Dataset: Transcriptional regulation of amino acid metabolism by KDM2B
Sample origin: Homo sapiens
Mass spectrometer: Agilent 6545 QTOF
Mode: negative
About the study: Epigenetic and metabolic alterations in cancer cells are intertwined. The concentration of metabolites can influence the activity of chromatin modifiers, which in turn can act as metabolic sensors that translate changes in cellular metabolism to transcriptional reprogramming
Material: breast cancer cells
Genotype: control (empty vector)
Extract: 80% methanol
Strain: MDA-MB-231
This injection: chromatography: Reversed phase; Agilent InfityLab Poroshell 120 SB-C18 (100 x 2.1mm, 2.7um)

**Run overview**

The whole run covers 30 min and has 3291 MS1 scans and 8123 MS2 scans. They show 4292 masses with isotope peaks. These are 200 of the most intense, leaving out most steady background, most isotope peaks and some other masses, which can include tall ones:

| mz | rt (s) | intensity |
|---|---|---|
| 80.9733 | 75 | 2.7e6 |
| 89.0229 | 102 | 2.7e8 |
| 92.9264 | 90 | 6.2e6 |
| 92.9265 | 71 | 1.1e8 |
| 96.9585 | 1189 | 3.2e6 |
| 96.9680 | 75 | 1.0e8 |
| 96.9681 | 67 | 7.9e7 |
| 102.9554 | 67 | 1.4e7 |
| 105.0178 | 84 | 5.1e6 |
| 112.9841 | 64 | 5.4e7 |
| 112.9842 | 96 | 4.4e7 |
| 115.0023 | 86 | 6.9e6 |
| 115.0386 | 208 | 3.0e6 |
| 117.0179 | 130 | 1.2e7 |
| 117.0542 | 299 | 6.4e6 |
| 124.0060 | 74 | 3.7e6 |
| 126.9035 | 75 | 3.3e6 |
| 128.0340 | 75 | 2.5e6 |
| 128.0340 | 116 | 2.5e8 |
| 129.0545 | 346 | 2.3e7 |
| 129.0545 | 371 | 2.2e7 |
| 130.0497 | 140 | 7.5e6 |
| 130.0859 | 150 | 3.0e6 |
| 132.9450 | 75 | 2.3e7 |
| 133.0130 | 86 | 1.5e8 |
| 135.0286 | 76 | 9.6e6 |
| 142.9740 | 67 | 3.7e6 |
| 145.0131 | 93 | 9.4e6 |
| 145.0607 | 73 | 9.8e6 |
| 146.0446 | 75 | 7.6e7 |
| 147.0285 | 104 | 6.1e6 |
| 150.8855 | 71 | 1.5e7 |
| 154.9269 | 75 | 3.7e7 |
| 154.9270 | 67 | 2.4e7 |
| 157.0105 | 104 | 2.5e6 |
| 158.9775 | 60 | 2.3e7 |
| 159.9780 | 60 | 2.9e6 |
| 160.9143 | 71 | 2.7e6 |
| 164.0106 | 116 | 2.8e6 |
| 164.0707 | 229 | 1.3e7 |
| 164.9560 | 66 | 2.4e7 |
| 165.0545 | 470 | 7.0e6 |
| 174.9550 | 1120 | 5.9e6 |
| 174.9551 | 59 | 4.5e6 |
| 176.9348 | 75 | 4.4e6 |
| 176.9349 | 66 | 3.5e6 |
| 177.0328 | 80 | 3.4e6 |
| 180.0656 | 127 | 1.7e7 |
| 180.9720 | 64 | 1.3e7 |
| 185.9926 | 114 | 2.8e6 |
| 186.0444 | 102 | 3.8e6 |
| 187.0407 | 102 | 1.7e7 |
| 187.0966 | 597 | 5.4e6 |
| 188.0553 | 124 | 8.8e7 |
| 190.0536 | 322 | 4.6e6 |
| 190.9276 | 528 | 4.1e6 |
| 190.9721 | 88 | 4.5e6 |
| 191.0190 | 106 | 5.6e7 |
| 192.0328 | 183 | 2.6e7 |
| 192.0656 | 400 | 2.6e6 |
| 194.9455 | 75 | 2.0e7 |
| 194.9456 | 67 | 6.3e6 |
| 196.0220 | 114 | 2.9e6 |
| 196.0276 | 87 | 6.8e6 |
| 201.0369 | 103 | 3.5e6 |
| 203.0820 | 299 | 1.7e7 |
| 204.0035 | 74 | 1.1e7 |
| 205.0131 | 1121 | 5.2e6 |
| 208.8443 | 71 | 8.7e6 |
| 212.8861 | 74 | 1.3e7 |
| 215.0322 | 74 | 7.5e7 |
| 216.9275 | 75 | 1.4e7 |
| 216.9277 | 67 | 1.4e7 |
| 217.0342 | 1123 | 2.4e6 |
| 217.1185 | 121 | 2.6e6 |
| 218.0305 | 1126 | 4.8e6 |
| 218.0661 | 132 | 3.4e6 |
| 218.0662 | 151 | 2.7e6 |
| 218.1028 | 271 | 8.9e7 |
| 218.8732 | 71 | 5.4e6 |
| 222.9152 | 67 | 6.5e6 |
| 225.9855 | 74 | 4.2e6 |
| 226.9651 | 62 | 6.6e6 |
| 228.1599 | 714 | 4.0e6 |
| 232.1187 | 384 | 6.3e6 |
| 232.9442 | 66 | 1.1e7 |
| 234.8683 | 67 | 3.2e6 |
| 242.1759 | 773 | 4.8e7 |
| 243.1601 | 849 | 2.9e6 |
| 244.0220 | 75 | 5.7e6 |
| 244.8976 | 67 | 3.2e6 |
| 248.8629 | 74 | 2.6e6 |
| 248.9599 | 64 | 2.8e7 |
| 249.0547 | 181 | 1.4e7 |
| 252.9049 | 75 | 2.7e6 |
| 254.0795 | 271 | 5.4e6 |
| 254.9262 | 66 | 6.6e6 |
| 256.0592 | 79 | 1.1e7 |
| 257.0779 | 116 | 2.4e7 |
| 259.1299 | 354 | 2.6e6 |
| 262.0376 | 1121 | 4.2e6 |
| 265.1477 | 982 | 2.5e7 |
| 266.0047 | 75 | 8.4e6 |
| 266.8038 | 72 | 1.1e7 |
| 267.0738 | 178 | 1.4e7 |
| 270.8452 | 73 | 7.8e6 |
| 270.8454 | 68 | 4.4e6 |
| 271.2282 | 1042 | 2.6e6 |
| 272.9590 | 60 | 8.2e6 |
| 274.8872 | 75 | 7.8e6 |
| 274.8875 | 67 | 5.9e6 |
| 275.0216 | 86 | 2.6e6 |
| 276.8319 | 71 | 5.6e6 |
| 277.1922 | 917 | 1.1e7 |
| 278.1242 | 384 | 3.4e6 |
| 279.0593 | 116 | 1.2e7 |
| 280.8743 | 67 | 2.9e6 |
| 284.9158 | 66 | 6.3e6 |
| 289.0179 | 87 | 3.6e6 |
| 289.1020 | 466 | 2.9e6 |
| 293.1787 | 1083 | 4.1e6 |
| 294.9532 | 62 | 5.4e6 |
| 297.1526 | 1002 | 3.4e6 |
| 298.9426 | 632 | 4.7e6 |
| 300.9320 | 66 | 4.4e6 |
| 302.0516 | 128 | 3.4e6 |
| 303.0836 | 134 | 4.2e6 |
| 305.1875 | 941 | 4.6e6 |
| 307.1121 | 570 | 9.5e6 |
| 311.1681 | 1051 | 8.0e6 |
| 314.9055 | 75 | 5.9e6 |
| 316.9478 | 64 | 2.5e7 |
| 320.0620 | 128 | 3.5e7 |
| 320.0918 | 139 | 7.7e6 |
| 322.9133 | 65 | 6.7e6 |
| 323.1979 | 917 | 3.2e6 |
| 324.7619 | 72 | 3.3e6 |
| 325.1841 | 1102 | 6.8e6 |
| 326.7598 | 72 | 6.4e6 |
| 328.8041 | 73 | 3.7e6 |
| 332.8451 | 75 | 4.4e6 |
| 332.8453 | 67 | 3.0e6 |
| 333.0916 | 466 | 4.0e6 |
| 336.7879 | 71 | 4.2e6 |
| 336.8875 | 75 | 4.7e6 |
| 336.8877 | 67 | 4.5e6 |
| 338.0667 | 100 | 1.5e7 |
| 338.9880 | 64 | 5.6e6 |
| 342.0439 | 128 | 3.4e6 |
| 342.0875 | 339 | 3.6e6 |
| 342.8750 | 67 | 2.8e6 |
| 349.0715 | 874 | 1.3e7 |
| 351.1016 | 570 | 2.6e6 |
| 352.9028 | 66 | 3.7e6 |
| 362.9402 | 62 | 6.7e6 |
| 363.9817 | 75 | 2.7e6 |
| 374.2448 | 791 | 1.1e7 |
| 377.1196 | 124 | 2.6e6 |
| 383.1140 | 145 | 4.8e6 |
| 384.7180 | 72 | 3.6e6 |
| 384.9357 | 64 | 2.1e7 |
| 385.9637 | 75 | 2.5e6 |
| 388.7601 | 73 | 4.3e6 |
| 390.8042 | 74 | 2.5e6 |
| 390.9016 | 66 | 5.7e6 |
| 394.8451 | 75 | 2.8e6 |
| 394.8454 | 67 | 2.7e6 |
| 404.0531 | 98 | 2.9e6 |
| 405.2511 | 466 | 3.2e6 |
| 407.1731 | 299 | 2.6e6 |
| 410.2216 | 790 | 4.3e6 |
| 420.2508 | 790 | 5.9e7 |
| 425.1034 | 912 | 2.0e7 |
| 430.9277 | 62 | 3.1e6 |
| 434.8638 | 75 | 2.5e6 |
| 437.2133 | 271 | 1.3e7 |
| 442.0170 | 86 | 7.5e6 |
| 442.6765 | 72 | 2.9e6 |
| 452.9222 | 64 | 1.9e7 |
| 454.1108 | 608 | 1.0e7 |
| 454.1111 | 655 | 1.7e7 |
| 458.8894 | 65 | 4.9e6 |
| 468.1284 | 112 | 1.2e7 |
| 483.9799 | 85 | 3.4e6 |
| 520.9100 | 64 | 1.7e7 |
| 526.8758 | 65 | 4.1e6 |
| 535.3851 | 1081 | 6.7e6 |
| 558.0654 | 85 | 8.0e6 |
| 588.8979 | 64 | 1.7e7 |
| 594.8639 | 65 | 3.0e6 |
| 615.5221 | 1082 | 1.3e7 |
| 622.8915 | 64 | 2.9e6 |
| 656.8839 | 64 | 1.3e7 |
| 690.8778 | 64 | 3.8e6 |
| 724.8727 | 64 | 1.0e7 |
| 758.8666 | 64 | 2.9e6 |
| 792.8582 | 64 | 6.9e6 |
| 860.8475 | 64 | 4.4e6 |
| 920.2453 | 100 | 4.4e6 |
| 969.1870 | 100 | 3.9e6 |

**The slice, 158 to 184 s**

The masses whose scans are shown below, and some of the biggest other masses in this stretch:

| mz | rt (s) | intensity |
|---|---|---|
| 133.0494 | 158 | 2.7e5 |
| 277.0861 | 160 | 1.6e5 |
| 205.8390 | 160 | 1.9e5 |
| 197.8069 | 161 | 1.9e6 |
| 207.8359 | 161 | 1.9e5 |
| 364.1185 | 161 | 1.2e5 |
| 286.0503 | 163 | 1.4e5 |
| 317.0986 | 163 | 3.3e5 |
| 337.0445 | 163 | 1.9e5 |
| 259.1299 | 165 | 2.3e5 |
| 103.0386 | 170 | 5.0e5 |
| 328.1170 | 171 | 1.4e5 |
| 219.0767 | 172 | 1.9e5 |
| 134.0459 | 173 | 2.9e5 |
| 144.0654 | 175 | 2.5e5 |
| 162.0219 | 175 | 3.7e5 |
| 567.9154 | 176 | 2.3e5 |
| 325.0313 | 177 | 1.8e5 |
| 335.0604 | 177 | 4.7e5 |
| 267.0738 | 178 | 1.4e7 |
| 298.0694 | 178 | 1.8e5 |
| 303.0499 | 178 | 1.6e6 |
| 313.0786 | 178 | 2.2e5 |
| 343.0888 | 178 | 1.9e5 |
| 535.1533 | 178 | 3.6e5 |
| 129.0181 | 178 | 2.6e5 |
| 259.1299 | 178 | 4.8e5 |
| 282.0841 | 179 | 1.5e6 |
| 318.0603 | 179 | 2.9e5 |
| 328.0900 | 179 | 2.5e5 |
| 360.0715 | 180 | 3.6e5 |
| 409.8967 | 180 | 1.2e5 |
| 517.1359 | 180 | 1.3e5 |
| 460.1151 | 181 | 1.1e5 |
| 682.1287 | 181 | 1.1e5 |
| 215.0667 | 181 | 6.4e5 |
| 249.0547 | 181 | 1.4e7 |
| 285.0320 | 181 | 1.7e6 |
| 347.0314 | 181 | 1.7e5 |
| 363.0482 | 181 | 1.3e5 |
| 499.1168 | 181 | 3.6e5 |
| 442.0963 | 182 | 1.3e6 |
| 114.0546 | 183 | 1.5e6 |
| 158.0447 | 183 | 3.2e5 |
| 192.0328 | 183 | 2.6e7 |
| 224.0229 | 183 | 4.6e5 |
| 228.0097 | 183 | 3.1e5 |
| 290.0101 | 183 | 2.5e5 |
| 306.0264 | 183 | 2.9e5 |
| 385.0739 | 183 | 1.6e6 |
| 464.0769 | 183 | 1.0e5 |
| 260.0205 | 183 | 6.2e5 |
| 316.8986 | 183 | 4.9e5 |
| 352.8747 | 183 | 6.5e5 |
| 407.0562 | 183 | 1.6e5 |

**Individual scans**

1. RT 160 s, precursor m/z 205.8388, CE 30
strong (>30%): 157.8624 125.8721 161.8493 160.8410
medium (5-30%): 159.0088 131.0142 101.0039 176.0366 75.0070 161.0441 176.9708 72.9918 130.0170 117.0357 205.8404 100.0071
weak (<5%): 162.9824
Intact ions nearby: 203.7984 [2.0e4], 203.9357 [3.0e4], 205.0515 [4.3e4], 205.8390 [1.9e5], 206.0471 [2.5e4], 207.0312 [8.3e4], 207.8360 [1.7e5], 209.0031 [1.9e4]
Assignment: Mass differences fit HPO3 to 125.8721.

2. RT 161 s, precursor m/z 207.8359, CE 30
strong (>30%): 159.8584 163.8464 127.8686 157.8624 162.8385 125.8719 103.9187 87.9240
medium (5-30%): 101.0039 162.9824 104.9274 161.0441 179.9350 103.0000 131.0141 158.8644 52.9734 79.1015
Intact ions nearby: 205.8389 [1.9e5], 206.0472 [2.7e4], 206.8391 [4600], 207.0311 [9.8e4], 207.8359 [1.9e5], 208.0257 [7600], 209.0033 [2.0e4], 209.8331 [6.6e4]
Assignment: Reads as inorganic or metal-containing ion. Confidence 0.80.

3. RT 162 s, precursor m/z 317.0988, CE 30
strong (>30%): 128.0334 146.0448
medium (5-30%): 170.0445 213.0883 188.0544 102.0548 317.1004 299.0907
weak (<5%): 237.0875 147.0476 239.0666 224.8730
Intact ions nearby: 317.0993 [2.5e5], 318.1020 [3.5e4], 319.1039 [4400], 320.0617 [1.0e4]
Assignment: Unknown.

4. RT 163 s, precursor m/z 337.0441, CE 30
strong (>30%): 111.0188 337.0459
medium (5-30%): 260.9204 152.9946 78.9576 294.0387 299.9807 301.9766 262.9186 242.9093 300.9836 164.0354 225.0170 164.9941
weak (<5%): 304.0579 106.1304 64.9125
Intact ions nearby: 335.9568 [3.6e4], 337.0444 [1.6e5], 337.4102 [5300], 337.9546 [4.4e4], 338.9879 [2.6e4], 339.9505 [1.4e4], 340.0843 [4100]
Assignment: Candidate ion formulas, none certain: C10H14N2O9P-, score 0.19.

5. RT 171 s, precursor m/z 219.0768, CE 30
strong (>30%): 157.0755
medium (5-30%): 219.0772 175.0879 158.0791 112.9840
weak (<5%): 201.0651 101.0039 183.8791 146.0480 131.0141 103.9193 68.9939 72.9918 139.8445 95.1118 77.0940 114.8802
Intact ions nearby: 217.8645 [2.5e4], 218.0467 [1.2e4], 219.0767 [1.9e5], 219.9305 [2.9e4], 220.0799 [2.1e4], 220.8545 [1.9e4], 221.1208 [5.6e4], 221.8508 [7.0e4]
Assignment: Candidate ion formulas, none certain: C11H11N2O3-, score 0.90. If right, neutral C11H12N2O3, [M-H]-. Assuming C11H11N2O3-: assigned product ions: 201.0651 C11H9N2O2-, 157.0755 C10H9N2-.

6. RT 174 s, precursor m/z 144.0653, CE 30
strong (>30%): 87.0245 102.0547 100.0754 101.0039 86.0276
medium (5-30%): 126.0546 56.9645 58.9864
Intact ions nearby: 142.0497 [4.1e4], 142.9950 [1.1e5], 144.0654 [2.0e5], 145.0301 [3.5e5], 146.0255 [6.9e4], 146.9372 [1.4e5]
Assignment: Mass differences fit H2O to 126.0546, C2H2O to 102.0547, CO2 to 100.0754.

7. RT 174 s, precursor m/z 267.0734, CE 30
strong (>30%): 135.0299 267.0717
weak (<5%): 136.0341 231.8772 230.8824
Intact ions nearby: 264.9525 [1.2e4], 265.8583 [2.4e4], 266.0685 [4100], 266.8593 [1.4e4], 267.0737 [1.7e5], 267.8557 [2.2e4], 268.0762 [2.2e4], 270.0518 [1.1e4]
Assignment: [M-H]- of C10H12N4O5, probably Inosine, O=c1nc[nH]c2c1ncn2C1OC(CO)C(O)C1O. Confidence 0.78. Class: Purine nucleosides.
Annotated peaks:
m/z 135.0299 C5H3N4O- (loss of C5H8O4)
m/z 267.0717 precursor
Chance of each structure for C10H12N4O5 [M-H]-:
Inosine, O=c1nc[nH]c2c1ncn2C1OC(CO)C(O)C1O 0.78
Allopurinol riboside, OCC1OC(n2ncc3c(O)ncnc32)C(O)C1O 0.09
2-(hydroxymethyl)-5-(7H-purin-6-yloxy)oxolane-3,4-diol, OCC1OC(Oc2ncnc3nc[nH]c23)C(O)C1O 0.03
something else 0.10

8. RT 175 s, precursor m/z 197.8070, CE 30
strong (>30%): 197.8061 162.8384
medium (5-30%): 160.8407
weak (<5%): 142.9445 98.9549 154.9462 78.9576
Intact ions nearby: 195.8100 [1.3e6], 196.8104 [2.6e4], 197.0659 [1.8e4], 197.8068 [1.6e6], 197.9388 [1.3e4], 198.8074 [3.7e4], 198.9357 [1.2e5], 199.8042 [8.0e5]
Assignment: Reads as inorganic or metal-containing ion. Confidence 0.80.

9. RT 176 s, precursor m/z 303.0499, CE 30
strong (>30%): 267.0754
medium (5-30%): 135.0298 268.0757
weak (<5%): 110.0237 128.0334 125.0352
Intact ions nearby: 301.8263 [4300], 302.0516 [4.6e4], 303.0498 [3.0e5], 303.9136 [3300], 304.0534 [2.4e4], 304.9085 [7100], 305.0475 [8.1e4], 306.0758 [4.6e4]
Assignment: Appears at about the same time as scan 7, and together they fit one molecule, C10H12N4O5, as [M-H]- there and [M+Cl]- here. So this ion is probably C10H12ClN4O5-.

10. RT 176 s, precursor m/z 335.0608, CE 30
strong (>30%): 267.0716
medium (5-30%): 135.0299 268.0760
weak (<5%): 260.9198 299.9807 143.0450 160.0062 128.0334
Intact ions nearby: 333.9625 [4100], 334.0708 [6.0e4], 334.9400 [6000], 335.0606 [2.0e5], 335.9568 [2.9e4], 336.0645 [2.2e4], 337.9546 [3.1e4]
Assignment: Appears at about the same time as scan 7, and together they fit one molecule, C10H12N4O5, as [M-H]- there and [M-H+HCOONa]- here. That would make the ion C11H12N4NaO7-.
Annotated peaks:
m/z 135.0299 C5H3N4O-
m/z 267.0716 C10H11N4O5- (loss of CHNaO2)

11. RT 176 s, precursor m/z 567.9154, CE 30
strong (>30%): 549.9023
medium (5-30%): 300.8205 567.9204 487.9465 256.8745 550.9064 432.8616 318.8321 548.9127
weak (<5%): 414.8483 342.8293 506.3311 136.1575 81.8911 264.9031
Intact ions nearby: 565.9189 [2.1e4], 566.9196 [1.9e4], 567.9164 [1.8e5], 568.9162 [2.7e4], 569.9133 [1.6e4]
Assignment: Reads as inorganic or metal-containing ion. Confidence 0.80.

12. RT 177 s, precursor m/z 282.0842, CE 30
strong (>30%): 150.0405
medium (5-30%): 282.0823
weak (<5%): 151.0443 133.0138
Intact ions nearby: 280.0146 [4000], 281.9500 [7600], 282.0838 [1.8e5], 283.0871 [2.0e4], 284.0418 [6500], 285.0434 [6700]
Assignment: Tentatively Guanosine, Nc1nc2c(ncn2C2OC(CO)C(O)C2O)c(=O)[nH]1 (C10H13N5O5, [M-H]-). Confidence 0.65. Class: Purine nucleosides.
Annotated peaks:
m/z 150.0405 C5H4N5O- (loss of C5H8O4)
m/z 282.0823 precursor
Chance of each structure for C10H13N5O5 [M-H]-:
Guanosine, Nc1nc2c(ncn2C2OC(CO)C(O)C2O)c(=O)[nH]1 0.65
Crotonoside, Nc1nc(O)nc2c1ncn2C1OC(CO)C(O)C1O 0.06
something else 0.29

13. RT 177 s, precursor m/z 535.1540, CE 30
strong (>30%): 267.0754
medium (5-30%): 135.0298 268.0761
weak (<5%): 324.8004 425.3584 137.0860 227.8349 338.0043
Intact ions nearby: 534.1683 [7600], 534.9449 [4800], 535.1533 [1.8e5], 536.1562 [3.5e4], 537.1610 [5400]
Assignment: Comes out with scan 7, and the two masses fit one molecule, C10H12N4O5, as [M-H]- there and [2M-H]- here. The ion is then C20H23N8O10-.
Annotated peaks:
m/z 267.0754 C15H11N2O3-

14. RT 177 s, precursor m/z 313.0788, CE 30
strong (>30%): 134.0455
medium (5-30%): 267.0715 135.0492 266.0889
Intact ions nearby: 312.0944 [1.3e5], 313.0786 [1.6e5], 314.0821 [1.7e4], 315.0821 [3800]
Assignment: Comes out with scan 7, and together they fit one molecule, C10H12N4O5, as [M-H]- there and [M+HCOO]- here. The ion is then C11H13N4O7-.
Annotated peaks:
m/z 134.0455 C4H8NO4- (loss of C7H5N3O3)
m/z 267.0715 C10H11N4O5- (loss of CH2O2)

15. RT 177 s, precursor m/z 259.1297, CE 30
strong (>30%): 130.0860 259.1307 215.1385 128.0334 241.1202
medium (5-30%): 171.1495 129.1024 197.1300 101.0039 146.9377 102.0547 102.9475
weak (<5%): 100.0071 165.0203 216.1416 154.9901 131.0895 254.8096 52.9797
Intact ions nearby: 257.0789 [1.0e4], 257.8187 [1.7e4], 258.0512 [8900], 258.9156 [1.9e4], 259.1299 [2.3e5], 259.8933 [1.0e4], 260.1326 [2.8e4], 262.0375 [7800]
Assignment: Mass differences fit CO2 to 215.1385, C5H7NO3 to 130.0860.

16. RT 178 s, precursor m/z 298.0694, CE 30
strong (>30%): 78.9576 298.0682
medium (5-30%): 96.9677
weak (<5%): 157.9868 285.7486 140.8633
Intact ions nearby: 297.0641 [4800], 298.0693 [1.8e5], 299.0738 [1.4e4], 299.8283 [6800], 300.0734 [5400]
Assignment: Ion C9H17NO8P-, likely [M-H]- of C9H18NO8P; structure open. Confidence 0.93.
Annotated peaks:
m/z 78.9576 O3P-
m/z 298.0682 precursor
Chance of each structure for C9H18NO8P [M-H]-:
Phosphopantothenic acid, CC(C)(COP(=O)(O)O)C(O)C(=O)NCCC(=O)O 0.41
CC(C)(CO)C(O)C(=O)NCCC(=O)OP(=O)(O)O 0.06
something else 0.53

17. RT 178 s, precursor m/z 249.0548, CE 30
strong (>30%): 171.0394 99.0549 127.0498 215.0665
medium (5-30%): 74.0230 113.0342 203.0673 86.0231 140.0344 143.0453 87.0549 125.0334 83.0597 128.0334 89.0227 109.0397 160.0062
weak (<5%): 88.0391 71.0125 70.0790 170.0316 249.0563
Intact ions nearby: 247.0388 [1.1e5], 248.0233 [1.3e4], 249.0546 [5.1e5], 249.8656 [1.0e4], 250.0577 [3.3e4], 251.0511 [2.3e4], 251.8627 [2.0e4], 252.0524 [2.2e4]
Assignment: Ion C8H13N2O5S-, likely [M-H]- of C8H14N2O5S; structure open. Confidence 0.97. Class: Carboxylic acids and derivatives.
Annotated peaks:
m/z 71.0125 C3H3O2- (loss of C5H10N2O3S)
m/z 86.0231 C3H4NO2- (loss of C5H9NO3S)
m/z 87.0549 C3H7N2O- (loss of C5H6O4S)
m/z 88.0391 C3H6NO2- (loss of C5H7NO3S)
m/z 89.0227 C3H5O3- (loss of C5H8N2O2S)
m/z 99.0549 C4H7N2O- (loss of C4H6O4S)
m/z 109.0397 C5H5N2O- (loss of C3H8O4S)
m/z 113.0342 C4H5N2O2- (loss of C4H8O3S)
m/z 127.0498 C5H7N2O2- (loss of C3H6O3S)
m/z 128.0334 C5H6NO3- (loss of C3H7NO2S)
m/z 140.0344 C6H6NO3- (loss of C2H7NO2S)
m/z 143.0453 C5H7N2O3- (loss of C3H6O2S)
m/z 160.0062 C5H6NO3S- (loss of C3H7NO2)
m/z 171.0394 C6H7N2O4- (loss of C2H6OS)
m/z 215.0665 C8H11N2O5- (loss of H2S)
Chance of each structure for C8H14N2O5S [M-H]-:
CC(O)C(=O)NC(CS)C(=O)NCC(=O)O (in silico) 0.17
something else 0.83

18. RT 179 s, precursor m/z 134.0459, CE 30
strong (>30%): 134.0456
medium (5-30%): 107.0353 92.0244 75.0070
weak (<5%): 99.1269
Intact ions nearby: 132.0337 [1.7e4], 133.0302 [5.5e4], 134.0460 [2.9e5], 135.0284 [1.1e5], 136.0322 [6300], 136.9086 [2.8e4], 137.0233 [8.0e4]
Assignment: Best ion formula, uncertain: C4H8NO4-. Possibly formed in the source.

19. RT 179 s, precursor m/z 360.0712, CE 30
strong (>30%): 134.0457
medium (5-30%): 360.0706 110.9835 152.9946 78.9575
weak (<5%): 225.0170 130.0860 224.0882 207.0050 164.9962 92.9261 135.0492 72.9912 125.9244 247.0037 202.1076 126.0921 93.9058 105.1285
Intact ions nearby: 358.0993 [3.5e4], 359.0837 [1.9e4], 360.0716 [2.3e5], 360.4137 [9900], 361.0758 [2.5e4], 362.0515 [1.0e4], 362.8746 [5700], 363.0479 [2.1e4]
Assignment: [M-H]- of C11H16N5O7P, probably COP(=O)(O)OCC1OC(n2cnc3c(N)ncnc32)C(O)C1O. Confidence 0.72. Class: Purine nucleotides.
Annotated peaks:
m/z 78.9575 O3P- metaphosphate
m/z 110.9835 CH4O4P-
m/z 152.9946 C3H6O5P- glycerophosphate minus water
m/z 225.0170 C7H6N4O3P- (loss of C4H9NO4)
m/z 360.0706 precursor
Chance of each structure for C11H16N5O7P [M-H]-:
COP(=O)(O)OCC1OC(n2cnc3c(N)ncnc32)C(O)C1O 0.72
COP(=O)(O)OC1C(CO)OC(n2cnc3c(N)ncnc32)C1O 0.03
something else 0.25

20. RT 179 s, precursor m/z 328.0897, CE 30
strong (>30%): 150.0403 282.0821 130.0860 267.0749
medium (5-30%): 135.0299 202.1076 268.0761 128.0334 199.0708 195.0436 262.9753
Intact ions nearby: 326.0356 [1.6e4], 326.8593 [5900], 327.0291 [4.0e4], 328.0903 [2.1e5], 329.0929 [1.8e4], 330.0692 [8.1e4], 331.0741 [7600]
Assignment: Appears at about the same time as scan 12, and the two masses fit one molecule, C10H13N5O5, as [M-H]- there and [M+HCOO]- here. So this ion is probably C11H14N5O7-.
Annotated peaks:
m/z 128.0334 C5H6NO3-
m/z 135.0299 C5H3N4O- (loss of C6H11NO6)
m/z 199.0708 C8H11N2O4- (loss of C3H3N3O3)
m/z 282.0821 C10H12N5O5- (loss of CH2O2)

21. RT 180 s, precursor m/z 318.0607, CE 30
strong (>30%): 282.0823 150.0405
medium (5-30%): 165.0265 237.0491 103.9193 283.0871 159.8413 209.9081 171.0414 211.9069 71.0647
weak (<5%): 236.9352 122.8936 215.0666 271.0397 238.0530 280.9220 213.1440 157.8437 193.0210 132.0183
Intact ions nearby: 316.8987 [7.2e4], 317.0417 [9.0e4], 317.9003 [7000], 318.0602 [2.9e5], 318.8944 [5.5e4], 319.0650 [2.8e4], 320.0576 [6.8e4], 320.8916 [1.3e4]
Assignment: Comes out with scan 12, and together they fit one molecule, C10H13N5O5, as [M-H]- there and [M+Cl]- here. Tentatively Guanosine, Nc1nc2c(ncn2C2OC(CO)C(O)C2O)c(=O)[nH]1 (C10H13N5O5, [M+Cl]-). Confidence 0.56. Class: Purine nucleosides.
Annotated peaks:
m/z 282.0823 C10H12N5O5- (loss of HCl)
Chance of each structure for C10H13N5O5 [M+Cl]-:
Guanosine, Nc1nc2c(ncn2C2OC(CO)C(O)C2O)c(=O)[nH]1 0.56
Crotonoside, Nc1nc(O)nc2c1ncn2C1OC(CO)C(O)C1O 0.06
Nc1c2ncn(C3OC(CO)C(O)C3O)c2nc[n+]1[O-] 0.04
something else 0.34

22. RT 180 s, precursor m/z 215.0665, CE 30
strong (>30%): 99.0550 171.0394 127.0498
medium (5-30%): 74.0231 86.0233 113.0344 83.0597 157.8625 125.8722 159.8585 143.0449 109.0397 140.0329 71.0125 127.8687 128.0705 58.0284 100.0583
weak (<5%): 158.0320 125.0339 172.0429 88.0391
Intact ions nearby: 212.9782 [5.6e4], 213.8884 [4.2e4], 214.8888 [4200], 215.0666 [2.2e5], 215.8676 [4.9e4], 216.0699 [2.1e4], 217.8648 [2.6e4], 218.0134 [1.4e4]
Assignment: Comes out with scan 17, whose fragments include this mass, so it may be a piece broken off in the ion source. Without that clue: Best ion formula, uncertain: C8H11N2O5-. Confidence 0.73.
Annotated peaks:
m/z 58.0284 C2H4NO- (loss of C6H7NO4)
m/z 71.0125 C3H3O2- (loss of C5H8N2O3)
m/z 86.0233 C3H4NO2- (loss of C5H7NO3)
m/z 99.0550 C4H7N2O- (loss of C4H4O4)
m/z 109.0397 C5H5N2O- (loss of C3H6O4)
m/z 113.0344 C4H5N2O2- (loss of C4H6O3)
m/z 125.0339 C5H5N2O2- (loss of C3H6O3)
m/z 127.0498 C5H7N2O2- (loss of C3H4O3)
m/z 128.0705 C6H10NO2- (loss of C2HNO3)
m/z 143.0449 C5H7N2O3- (loss of C3H4O2)
m/z 171.0394 C6H7N2O4- (loss of C2H4O)

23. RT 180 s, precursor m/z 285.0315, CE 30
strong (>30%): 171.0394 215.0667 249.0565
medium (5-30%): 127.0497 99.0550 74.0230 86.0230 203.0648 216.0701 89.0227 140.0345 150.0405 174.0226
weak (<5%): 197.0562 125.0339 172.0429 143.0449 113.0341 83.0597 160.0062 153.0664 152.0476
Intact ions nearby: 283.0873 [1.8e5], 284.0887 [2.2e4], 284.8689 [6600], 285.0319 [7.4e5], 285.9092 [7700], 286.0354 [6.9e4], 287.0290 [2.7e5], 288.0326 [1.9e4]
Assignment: Elutes with scan 17, and the two masses fit one molecule, C8H14N2O5S, as [M-H]- there and [M+Cl]- here. That would make the ion C8H14ClN2O5S-.
Annotated peaks:
m/z 89.0227 C3H5O3- (loss of C5H9ClN2O2S)
m/z 99.0550 C4H7N2O- (loss of C4H7ClO4S)
m/z 125.0339 C5H5N2O2-
m/z 127.0497 C5H7N2O2- (loss of C3H7ClO3S)
m/z 140.0345 C6H6NO3-
m/z 150.0405 C4H8NO5- (loss of C4H6ClNS)
m/z 171.0394 C6H7N2O4-
m/z 174.0226 C6H8NO3S- (loss of C2H6ClNO2)
m/z 197.0562 C7H14ClO4- (loss of CN2OS)
m/z 203.0648 C7H11N2O5- (loss of CH3ClS)

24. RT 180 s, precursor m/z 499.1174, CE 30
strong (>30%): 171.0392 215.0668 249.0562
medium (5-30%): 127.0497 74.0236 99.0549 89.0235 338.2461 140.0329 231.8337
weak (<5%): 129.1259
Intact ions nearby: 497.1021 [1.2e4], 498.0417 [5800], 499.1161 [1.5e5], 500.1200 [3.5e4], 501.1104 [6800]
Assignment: Appears at about the same time as scan 17, and together they fit one molecule, C8H14N2O5S, as [M-H]- there and [2M-H]- here. The ion is then C16H27N4O10S2-.
Annotated peaks:
m/z 74.0236 C2H4NO2-
m/z 89.0235 C3H5O3-
m/z 99.0549 C4H7N2O-
m/z 127.0497 C5H7N2O2-
m/z 171.0392 C6H7N2O4-
m/z 215.0668 C9H15N2S2-

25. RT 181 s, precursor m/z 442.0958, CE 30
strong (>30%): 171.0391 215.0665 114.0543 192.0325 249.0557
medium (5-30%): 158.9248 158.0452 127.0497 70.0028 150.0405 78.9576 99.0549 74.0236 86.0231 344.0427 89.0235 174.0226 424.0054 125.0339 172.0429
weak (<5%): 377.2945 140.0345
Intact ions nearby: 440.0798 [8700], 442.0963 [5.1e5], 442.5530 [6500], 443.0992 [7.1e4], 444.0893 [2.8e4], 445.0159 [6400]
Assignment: No confident match or formula.

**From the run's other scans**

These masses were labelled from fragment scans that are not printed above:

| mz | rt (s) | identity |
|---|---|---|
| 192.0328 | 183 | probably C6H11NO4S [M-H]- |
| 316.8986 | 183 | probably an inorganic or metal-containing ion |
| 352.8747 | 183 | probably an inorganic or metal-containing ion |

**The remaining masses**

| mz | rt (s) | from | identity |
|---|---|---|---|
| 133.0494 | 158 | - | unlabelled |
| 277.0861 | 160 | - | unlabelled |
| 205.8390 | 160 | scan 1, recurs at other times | unlabelled (perhaps background, or a peak's tail) |
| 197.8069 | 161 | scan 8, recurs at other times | probably an inorganic or metal-containing ion (perhaps background, or a peak's tail) |
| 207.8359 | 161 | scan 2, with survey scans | probably an isotope peak of 205.8390 |
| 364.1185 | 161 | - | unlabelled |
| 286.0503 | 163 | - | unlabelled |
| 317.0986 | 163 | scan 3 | unlabelled |
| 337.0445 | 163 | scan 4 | unlabelled |
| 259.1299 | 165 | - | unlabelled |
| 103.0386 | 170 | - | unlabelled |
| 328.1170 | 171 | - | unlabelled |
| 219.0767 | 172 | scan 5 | unlabelled |
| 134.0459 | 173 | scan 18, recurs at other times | tentatively C4H8NO4- (perhaps background, or a peak's tail) |
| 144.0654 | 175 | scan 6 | unlabelled |
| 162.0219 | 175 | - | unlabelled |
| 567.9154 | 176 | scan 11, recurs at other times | probably an inorganic or metal-containing ion (perhaps background, or a peak's tail) |
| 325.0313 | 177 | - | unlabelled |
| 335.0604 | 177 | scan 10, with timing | probably [M-H+HCOONa]- of the molecule that gives 267.0738 (likely Inosine) |
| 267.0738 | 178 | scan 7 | likely Inosine, C10H12N4O5 [M-H]- |
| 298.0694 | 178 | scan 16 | probably C9H18NO8P [M-H]- |
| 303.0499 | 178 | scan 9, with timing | probably [M+Cl]- of the molecule that gives 267.0738 (likely Inosine) |
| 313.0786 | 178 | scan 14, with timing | probably [M+HCOO]- of the molecule that gives 267.0738 (likely Inosine) |
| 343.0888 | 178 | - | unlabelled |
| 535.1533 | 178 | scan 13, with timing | probably [2M-H]- of the molecule that gives 267.0738 (likely Inosine) |
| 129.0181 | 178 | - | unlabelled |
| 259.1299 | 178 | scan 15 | unlabelled |
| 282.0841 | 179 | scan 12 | tentatively Guanosine, C10H13N5O5 [M-H]- |
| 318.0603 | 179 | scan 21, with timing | probably [M+Cl]- of the molecule that gives 282.0841 (tentatively Guanosine) |
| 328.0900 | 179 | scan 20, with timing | probably [M+HCOO]- of the molecule that gives 282.0841 (tentatively Guanosine) |
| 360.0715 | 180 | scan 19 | likely COP(=O)(O)OCC1OC(n2cnc3c(N)ncnc32)C(O)C1O, C11H16N5O7P [M-H]- |
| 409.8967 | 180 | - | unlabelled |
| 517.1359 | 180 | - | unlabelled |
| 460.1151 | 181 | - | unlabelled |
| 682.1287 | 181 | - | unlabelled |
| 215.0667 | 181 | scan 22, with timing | C8H11N2O5-, probably an in-source fragment of the molecule that gives 249.0547 (C8H14N2O5S) |
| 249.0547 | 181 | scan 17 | probably C8H14N2O5S [M-H]- |
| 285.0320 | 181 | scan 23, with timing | probably [M+Cl]- of the molecule that gives 249.0547 (C8H14N2O5S) |
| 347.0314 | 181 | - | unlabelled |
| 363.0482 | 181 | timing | probably [M+CF3COO]- of the molecule that gives 249.0547 (C8H14N2O5S) |
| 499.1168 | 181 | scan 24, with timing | probably [2M-H]- of the molecule that gives 249.0547 (C8H14N2O5S) |
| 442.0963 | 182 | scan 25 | unlabelled |
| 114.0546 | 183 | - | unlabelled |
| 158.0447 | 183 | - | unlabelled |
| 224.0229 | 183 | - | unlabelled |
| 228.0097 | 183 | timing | probably [M+Cl]- of the molecule that gives 192.0328 (C6H11NO4S) |
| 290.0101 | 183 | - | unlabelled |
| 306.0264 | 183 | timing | probably [M+CF3COO]- of the molecule that gives 192.0328 (C6H11NO4S) |
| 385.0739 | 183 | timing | probably [2M-H]- of the molecule that gives 192.0328 (C6H11NO4S) |
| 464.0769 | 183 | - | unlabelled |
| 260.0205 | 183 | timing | probably [M-H+HCOONa]- of the molecule that gives 192.0328 (C6H11NO4S) |
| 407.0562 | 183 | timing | probably [2M+Na-2H]- of the molecule that gives 192.0328 (C6H11NO4S) |

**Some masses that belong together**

- At 178 s, 5 masses probably come from one molecule, likely Inosine (C10H12N4O5): 267.0738 [M-H]-, 313.0786 [M+HCOO]-, 303.0499 [M+Cl]-, 335.0604 [M-H+HCOONa]- and 535.1533 [2M-H]-.
- At 179 s, 3 masses probably come from one molecule, tentatively Guanosine (C10H13N5O5): 282.0841 [M-H]-, 328.0900 [M+HCOO]- and 318.0603 [M+Cl]-.
- At 181 s, 5 masses probably come from one molecule, C8H14N2O5S: 249.0547 [M-H]-, 285.0320 [M+Cl]-, 363.0482 [M+CF3COO]-, 499.1168 [2M-H]- and 215.0667 fragment.
- At 183 s, 6 masses probably come from one molecule, C6H11NO4S: 192.0328 [M-H]-, 228.0097 [M+Cl]-, 260.0205 [M-H+HCOONa]-, 306.0264 [M+CF3COO]-, 385.0739 [2M-H]- and 407.0562 [2M+Na-2H]-.